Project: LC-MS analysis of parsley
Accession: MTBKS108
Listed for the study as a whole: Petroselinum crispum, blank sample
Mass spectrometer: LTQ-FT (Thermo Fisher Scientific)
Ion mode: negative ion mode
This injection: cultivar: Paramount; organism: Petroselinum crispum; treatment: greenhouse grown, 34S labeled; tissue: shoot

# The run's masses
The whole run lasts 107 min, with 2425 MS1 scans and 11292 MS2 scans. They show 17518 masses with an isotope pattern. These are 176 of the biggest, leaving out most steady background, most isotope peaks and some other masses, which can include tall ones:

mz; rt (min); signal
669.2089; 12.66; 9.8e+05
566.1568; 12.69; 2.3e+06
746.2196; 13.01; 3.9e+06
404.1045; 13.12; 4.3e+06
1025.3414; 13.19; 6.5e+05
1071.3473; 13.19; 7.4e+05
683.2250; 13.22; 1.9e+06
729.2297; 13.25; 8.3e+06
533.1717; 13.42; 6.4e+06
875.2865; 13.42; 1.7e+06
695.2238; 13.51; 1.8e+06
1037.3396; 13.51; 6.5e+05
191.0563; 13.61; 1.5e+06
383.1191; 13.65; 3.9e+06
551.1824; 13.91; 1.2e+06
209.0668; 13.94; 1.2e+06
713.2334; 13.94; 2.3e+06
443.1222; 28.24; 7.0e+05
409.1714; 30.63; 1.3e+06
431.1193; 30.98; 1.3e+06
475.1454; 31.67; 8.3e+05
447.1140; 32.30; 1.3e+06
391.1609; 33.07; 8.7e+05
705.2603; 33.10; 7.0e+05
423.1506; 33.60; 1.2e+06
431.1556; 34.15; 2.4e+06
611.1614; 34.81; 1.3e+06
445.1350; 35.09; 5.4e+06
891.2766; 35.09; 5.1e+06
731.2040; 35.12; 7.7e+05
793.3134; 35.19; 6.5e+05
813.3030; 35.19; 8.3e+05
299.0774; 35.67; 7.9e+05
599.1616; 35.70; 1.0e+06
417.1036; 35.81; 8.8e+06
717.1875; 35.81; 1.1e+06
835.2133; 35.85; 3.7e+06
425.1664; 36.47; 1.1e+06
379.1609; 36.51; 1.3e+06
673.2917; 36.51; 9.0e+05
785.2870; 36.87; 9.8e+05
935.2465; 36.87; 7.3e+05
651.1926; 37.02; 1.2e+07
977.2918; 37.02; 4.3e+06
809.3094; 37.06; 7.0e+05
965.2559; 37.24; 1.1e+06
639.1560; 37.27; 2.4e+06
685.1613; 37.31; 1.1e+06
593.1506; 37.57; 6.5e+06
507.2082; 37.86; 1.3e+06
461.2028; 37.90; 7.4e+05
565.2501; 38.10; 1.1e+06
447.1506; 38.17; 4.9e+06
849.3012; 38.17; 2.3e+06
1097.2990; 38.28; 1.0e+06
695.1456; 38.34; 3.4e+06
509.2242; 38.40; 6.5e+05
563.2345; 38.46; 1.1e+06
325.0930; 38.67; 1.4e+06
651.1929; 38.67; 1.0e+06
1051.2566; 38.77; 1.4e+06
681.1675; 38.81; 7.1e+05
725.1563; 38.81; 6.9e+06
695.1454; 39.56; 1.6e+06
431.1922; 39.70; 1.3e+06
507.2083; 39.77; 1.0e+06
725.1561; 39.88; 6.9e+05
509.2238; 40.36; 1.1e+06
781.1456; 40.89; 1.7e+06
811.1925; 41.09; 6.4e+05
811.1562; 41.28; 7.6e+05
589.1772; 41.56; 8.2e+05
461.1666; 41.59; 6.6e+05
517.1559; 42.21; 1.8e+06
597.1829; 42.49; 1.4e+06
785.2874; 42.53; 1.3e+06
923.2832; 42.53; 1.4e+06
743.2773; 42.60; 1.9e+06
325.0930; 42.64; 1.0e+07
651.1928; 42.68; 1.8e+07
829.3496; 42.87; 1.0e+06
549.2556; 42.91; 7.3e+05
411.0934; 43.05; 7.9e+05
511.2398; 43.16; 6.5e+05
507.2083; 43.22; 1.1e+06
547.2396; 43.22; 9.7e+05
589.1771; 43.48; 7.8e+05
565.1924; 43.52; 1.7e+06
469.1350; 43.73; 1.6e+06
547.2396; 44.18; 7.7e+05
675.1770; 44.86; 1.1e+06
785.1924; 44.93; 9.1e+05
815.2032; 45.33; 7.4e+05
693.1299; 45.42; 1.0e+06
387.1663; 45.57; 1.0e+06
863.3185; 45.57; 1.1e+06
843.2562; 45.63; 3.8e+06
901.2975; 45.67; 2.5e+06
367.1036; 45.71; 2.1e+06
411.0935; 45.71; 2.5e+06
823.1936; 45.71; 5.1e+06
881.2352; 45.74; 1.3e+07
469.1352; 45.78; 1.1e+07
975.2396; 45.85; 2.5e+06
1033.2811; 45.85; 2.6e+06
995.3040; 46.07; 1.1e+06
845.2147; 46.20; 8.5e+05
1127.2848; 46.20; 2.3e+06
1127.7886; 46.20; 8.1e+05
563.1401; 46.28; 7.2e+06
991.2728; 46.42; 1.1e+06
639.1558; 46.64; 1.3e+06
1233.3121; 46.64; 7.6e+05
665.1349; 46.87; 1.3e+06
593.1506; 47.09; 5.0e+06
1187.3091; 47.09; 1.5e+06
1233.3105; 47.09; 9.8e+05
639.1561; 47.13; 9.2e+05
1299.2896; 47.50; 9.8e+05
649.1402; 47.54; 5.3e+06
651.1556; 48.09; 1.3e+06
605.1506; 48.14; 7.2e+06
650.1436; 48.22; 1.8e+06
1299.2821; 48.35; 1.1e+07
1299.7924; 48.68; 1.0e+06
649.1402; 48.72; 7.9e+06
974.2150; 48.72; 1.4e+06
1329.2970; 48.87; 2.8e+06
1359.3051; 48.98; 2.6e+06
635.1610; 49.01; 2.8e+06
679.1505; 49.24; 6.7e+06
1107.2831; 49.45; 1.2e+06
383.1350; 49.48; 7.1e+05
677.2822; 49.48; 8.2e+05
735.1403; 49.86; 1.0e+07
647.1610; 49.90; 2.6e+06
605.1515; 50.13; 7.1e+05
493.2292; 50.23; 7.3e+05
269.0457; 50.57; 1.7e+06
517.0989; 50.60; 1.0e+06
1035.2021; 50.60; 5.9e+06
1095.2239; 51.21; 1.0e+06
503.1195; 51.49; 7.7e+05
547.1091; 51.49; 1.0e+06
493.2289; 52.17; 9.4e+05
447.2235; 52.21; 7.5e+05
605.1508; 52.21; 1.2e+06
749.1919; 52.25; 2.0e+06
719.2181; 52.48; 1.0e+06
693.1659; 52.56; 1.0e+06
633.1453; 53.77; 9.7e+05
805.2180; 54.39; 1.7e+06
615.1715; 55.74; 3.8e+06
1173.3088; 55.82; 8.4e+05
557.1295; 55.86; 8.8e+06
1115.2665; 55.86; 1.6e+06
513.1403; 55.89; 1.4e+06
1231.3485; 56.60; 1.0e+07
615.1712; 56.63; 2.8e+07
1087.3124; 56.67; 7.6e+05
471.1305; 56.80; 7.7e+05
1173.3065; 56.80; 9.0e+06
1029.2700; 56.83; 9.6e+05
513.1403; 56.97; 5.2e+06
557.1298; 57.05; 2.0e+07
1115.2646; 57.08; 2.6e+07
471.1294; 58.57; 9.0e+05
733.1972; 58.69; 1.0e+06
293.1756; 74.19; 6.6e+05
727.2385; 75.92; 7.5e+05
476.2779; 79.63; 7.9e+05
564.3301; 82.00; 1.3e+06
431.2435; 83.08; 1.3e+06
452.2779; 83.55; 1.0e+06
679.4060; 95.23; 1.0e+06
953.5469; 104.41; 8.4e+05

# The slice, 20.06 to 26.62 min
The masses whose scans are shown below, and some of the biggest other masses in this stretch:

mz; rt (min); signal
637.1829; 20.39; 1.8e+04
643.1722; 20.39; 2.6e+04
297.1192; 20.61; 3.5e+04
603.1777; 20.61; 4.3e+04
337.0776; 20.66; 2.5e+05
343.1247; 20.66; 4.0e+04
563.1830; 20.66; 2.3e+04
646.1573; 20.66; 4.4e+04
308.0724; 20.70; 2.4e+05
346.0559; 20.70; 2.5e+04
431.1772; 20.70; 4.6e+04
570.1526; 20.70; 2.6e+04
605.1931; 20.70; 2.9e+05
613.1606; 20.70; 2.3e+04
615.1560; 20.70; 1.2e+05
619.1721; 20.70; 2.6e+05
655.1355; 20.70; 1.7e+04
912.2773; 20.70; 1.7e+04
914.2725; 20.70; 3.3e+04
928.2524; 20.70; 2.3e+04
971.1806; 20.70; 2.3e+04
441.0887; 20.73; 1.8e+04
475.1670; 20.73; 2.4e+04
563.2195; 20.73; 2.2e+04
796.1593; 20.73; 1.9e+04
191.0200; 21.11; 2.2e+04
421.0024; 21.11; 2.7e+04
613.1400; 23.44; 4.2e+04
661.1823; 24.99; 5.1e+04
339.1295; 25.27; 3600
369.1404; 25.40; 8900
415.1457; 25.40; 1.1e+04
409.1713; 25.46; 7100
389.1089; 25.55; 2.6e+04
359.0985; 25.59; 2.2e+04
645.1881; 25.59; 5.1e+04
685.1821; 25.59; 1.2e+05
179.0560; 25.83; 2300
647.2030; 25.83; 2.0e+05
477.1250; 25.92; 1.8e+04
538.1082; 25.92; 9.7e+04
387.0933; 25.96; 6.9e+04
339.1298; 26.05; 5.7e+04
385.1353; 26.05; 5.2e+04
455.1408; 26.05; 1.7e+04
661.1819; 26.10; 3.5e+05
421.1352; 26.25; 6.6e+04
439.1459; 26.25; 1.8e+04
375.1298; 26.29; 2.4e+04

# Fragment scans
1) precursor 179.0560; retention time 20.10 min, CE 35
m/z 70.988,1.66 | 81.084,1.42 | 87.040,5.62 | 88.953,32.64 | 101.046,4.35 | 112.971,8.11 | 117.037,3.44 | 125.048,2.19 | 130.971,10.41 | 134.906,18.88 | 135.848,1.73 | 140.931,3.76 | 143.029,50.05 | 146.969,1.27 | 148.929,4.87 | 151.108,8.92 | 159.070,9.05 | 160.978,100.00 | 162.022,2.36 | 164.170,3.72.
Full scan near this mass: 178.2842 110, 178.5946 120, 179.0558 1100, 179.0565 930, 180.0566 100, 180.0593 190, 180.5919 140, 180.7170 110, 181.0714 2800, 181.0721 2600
Ion formula probably C6H11O6-. This scan alone may not settle the call. Some main peaks are unassigned, so the spectrum may be mixed. The spectrum may be mixed.

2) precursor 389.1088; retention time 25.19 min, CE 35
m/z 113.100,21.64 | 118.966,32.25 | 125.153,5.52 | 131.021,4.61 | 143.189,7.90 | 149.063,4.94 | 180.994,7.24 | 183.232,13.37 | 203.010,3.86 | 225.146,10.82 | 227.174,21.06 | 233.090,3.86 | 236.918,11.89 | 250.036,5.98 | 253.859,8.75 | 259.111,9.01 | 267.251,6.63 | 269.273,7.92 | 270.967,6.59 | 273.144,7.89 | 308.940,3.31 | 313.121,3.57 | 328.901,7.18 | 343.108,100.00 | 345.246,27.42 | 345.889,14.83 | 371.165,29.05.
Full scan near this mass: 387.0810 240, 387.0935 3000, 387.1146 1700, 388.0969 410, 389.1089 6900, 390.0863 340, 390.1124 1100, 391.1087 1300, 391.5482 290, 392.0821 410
Ion formula probably C16H21O11-. Some main peaks are unassigned, so the spectrum may be mixed.

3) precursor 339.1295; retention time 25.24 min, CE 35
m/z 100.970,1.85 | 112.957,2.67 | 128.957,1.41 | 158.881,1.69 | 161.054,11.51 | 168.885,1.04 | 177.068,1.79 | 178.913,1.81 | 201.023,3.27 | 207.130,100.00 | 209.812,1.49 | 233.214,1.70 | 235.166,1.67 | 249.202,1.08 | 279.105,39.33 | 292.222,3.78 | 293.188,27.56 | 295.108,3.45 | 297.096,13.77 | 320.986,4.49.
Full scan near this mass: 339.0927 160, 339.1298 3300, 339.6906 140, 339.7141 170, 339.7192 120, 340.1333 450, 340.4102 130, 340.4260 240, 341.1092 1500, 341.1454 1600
The ion is C13H23O10-. This scan alone may not settle the call. Some main peaks are unassigned, so the spectrum may be mixed.

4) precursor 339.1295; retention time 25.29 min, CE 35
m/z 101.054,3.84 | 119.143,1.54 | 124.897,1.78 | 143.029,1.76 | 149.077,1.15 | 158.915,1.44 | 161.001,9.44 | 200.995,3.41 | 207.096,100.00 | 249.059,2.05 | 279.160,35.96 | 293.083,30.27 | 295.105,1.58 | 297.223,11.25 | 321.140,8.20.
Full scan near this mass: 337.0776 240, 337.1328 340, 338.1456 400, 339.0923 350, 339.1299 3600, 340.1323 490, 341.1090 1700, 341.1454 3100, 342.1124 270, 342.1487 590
The ion is C13H23O10-. This scan alone may not settle the call. Some main peaks are unassigned, so the spectrum may be mixed.

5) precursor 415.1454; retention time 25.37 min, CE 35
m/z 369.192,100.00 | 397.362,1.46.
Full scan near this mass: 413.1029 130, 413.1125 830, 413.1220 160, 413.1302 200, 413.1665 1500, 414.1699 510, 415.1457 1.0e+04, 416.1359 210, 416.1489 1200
Ion formula probably C15H27O13-. Another ion of the same compound would help confirm this. Some main peaks are unassigned, so the spectrum may be mixed.

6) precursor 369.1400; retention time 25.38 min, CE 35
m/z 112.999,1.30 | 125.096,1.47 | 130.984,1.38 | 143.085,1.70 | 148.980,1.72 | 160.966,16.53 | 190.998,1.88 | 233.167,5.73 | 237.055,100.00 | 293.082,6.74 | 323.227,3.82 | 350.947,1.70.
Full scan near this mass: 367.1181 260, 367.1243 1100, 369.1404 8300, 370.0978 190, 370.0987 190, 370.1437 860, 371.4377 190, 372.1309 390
Ion formula probably C14H25O11-. This scan alone may not settle the call. Some main peaks are unassigned, so the spectrum may be mixed.

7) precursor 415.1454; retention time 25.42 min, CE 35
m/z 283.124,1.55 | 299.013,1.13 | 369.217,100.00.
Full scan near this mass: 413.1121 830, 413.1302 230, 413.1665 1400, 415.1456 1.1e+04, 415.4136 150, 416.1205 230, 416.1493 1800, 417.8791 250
Ion formula probably C15H27O13-. Another ion of the same compound would help confirm this. Some main peaks are unassigned, so the spectrum may be mixed.

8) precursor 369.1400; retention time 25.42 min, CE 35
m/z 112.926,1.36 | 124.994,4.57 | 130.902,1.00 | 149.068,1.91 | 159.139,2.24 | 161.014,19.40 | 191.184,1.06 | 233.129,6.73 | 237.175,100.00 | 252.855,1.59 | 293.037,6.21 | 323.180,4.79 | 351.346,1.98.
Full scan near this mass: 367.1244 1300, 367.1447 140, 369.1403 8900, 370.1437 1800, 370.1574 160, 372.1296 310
Ion formula probably C14H25O11-. This scan alone may not settle the call. Some main peaks are unassigned, so the spectrum may be mixed.

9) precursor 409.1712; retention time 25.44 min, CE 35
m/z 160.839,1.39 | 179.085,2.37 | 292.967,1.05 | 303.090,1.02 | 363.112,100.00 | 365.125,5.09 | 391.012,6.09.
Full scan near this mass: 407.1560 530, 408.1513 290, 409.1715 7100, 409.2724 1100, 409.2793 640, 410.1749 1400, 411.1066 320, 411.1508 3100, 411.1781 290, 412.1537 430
Ion formula probably C17H29O11-. This scan alone may not settle the call. Some main peaks are unassigned, so the spectrum may be mixed.

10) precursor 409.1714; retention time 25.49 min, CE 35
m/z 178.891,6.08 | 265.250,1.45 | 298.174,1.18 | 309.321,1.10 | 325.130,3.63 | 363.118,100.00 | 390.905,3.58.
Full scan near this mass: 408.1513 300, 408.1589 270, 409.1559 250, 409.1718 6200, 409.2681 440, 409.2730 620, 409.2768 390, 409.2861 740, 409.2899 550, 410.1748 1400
Ion formula probably C17H29O11-. This scan alone may not settle the call. Some main peaks are unassigned, so the spectrum may be mixed.

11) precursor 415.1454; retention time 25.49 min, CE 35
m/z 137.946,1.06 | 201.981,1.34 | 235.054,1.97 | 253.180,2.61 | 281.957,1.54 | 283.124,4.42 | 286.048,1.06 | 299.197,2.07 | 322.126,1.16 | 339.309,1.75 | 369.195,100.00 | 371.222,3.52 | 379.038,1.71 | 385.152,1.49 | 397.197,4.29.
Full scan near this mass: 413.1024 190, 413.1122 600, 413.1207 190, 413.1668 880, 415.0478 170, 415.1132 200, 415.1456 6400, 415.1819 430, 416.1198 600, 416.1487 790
Ion formula probably C15H27O13-. Another ion of the same compound would help confirm this. Some main peaks are unassigned, so the spectrum may be mixed.

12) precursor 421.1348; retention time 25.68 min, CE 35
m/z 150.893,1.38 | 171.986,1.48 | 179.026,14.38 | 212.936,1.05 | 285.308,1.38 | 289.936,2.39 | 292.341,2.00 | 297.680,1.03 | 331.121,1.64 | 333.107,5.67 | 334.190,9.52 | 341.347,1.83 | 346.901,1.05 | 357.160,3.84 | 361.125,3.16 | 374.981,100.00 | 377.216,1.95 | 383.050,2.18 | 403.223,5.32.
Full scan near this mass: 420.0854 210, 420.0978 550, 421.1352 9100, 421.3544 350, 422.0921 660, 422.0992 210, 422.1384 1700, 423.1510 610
The ion is C17H25O12-. This scan alone may not settle the call. Some main peaks are unassigned, so the spectrum may be mixed.

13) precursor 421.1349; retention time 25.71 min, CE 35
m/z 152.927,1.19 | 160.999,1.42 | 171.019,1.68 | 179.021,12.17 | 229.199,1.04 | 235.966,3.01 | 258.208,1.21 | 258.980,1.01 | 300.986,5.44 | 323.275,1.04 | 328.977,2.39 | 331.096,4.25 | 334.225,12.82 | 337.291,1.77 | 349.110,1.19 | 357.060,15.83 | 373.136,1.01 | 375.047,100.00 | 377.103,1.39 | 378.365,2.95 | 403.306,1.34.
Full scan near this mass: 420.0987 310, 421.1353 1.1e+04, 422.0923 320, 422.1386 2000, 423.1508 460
The ion is C17H25O12-. This scan alone may not settle the call. Some main peaks are unassigned, so the spectrum may be mixed.

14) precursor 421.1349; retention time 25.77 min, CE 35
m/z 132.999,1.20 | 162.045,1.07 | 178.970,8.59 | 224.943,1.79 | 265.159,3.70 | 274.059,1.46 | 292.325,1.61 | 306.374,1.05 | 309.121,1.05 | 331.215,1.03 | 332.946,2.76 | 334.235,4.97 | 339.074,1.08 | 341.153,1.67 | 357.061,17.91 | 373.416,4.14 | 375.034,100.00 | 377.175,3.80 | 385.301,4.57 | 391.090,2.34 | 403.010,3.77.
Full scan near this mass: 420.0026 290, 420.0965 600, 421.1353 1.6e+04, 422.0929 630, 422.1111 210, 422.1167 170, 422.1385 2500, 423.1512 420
The ion is C17H25O12-. This scan alone may not settle the call. Some main peaks are unassigned, so the spectrum may be mixed.

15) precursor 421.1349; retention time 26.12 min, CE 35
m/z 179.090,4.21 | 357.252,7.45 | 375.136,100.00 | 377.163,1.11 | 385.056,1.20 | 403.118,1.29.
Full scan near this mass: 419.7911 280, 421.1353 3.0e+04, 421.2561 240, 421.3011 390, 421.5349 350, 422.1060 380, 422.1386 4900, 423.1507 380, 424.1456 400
The ion is C17H25O12-.

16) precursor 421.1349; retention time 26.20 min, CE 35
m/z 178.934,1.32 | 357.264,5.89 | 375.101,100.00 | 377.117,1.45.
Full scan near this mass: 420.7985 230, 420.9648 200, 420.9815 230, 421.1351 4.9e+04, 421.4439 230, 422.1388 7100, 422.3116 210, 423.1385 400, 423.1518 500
The ion is C17H25O12-. This scan alone may not settle the call. Some main peaks are unassigned, so the spectrum may be mixed.

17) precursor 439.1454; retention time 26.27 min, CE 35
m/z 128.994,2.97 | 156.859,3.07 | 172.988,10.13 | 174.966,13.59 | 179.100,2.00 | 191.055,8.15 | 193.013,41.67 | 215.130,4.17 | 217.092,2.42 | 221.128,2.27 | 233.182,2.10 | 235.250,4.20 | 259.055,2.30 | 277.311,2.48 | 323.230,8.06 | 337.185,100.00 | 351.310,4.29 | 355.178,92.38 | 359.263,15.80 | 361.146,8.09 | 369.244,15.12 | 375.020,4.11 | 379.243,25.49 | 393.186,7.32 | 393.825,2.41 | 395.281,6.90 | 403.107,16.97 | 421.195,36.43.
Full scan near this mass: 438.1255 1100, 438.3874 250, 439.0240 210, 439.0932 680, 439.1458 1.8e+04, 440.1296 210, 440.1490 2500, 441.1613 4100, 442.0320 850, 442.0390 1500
Ion formula probably C17H27O13-. Another ion of the same compound would help confirm this. Some main peaks are unassigned, so the spectrum may be mixed.

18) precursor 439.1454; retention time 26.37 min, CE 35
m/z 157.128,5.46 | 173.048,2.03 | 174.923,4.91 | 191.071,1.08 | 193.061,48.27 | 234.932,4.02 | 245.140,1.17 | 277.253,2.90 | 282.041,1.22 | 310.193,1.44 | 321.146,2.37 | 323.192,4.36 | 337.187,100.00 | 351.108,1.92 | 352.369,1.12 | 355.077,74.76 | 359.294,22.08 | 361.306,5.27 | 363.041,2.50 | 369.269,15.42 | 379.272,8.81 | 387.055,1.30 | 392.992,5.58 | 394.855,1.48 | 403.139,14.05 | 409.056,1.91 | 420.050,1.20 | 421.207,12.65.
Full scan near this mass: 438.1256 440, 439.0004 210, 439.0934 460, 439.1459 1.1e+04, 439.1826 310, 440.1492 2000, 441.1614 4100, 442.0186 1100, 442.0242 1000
Ion formula probably C17H27O13-. Another ion of the same compound would help confirm this. Some main peaks are unassigned, so the spectrum may be mixed.

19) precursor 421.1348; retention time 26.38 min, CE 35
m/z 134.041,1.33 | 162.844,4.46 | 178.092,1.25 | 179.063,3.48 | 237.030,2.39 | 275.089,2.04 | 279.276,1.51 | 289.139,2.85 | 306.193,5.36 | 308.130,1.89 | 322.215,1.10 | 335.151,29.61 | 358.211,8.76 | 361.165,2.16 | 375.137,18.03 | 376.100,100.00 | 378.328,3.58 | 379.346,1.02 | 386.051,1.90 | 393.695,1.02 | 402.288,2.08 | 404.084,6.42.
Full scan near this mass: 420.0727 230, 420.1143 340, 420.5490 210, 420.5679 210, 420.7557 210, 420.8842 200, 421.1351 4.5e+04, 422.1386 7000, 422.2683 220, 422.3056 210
The ion is C17H25O12-. This scan alone may not settle the call.
Annotated peaks:
  m/z 376.100 C15H20O11-•

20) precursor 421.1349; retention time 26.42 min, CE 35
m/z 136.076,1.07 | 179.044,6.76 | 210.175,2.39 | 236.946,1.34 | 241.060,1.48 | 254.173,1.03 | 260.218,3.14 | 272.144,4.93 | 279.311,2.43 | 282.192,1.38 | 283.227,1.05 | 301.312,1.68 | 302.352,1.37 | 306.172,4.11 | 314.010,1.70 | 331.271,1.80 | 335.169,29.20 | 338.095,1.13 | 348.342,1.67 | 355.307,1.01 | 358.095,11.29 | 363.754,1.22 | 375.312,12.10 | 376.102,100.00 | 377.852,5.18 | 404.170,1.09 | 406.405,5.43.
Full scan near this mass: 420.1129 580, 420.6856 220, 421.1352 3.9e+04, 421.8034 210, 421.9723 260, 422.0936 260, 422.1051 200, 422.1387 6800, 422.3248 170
The ion is C17H25O12-. This scan alone may not settle the call.
Annotated peaks:
  m/z 376.102 C15H20O11-•

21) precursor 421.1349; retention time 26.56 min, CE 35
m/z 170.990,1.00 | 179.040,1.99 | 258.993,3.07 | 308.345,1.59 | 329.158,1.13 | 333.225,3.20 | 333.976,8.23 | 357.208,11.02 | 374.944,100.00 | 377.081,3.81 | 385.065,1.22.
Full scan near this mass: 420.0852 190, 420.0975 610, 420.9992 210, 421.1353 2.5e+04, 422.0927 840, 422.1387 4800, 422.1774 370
The ion is C17H25O12-. This scan alone may not settle the call. Some main peaks are unassigned, so the spectrum may be mixed.

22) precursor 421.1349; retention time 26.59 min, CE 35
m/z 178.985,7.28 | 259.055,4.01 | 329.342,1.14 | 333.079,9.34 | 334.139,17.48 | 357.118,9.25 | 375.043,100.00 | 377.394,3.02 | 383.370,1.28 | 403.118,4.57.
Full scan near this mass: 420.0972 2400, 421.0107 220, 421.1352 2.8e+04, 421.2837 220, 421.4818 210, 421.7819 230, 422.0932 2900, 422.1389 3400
The ion is C17H25O12-. This scan alone may not settle the call. Some main peaks are unassigned, so the spectrum may be mixed.

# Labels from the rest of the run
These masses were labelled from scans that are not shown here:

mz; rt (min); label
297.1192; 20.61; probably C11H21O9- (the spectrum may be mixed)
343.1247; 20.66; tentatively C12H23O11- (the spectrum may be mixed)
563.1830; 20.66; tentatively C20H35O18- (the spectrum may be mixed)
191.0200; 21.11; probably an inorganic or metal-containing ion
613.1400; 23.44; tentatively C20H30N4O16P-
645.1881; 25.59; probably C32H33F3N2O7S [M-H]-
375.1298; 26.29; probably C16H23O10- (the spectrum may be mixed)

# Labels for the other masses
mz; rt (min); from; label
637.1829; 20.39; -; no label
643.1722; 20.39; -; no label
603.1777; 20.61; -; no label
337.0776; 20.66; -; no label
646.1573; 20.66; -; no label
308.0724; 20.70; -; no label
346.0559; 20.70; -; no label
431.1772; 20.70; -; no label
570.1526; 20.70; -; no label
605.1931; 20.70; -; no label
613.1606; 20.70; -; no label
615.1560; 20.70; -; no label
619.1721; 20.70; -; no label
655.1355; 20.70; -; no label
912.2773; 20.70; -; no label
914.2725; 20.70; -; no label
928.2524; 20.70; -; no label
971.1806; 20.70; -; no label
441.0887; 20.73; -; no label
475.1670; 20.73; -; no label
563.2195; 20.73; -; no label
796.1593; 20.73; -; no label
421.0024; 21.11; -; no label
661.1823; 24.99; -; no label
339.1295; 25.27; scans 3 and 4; probably C13H23O10- (the spectrum may be mixed)
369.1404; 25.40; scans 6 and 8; tentatively C14H25O11- (the spectrum may be mixed)
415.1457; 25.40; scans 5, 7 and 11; tentatively C15H27O13- (the spectrum may be mixed)
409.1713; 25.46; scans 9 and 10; tentatively C17H29O11- (the spectrum may be mixed)
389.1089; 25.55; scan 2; tentatively C16H21O11- (the spectrum may be mixed)
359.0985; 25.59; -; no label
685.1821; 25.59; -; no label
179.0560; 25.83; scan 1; tentatively C6H11O6- (the spectrum may be mixed)
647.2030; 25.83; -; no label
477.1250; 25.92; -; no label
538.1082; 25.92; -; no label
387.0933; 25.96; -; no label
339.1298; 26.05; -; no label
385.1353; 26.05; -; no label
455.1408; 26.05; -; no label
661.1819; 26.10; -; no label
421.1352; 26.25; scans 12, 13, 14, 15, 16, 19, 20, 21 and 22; probably C17H25O12- (the spectrum may be mixed)
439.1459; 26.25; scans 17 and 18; tentatively C17H27O13- (the spectrum may be mixed)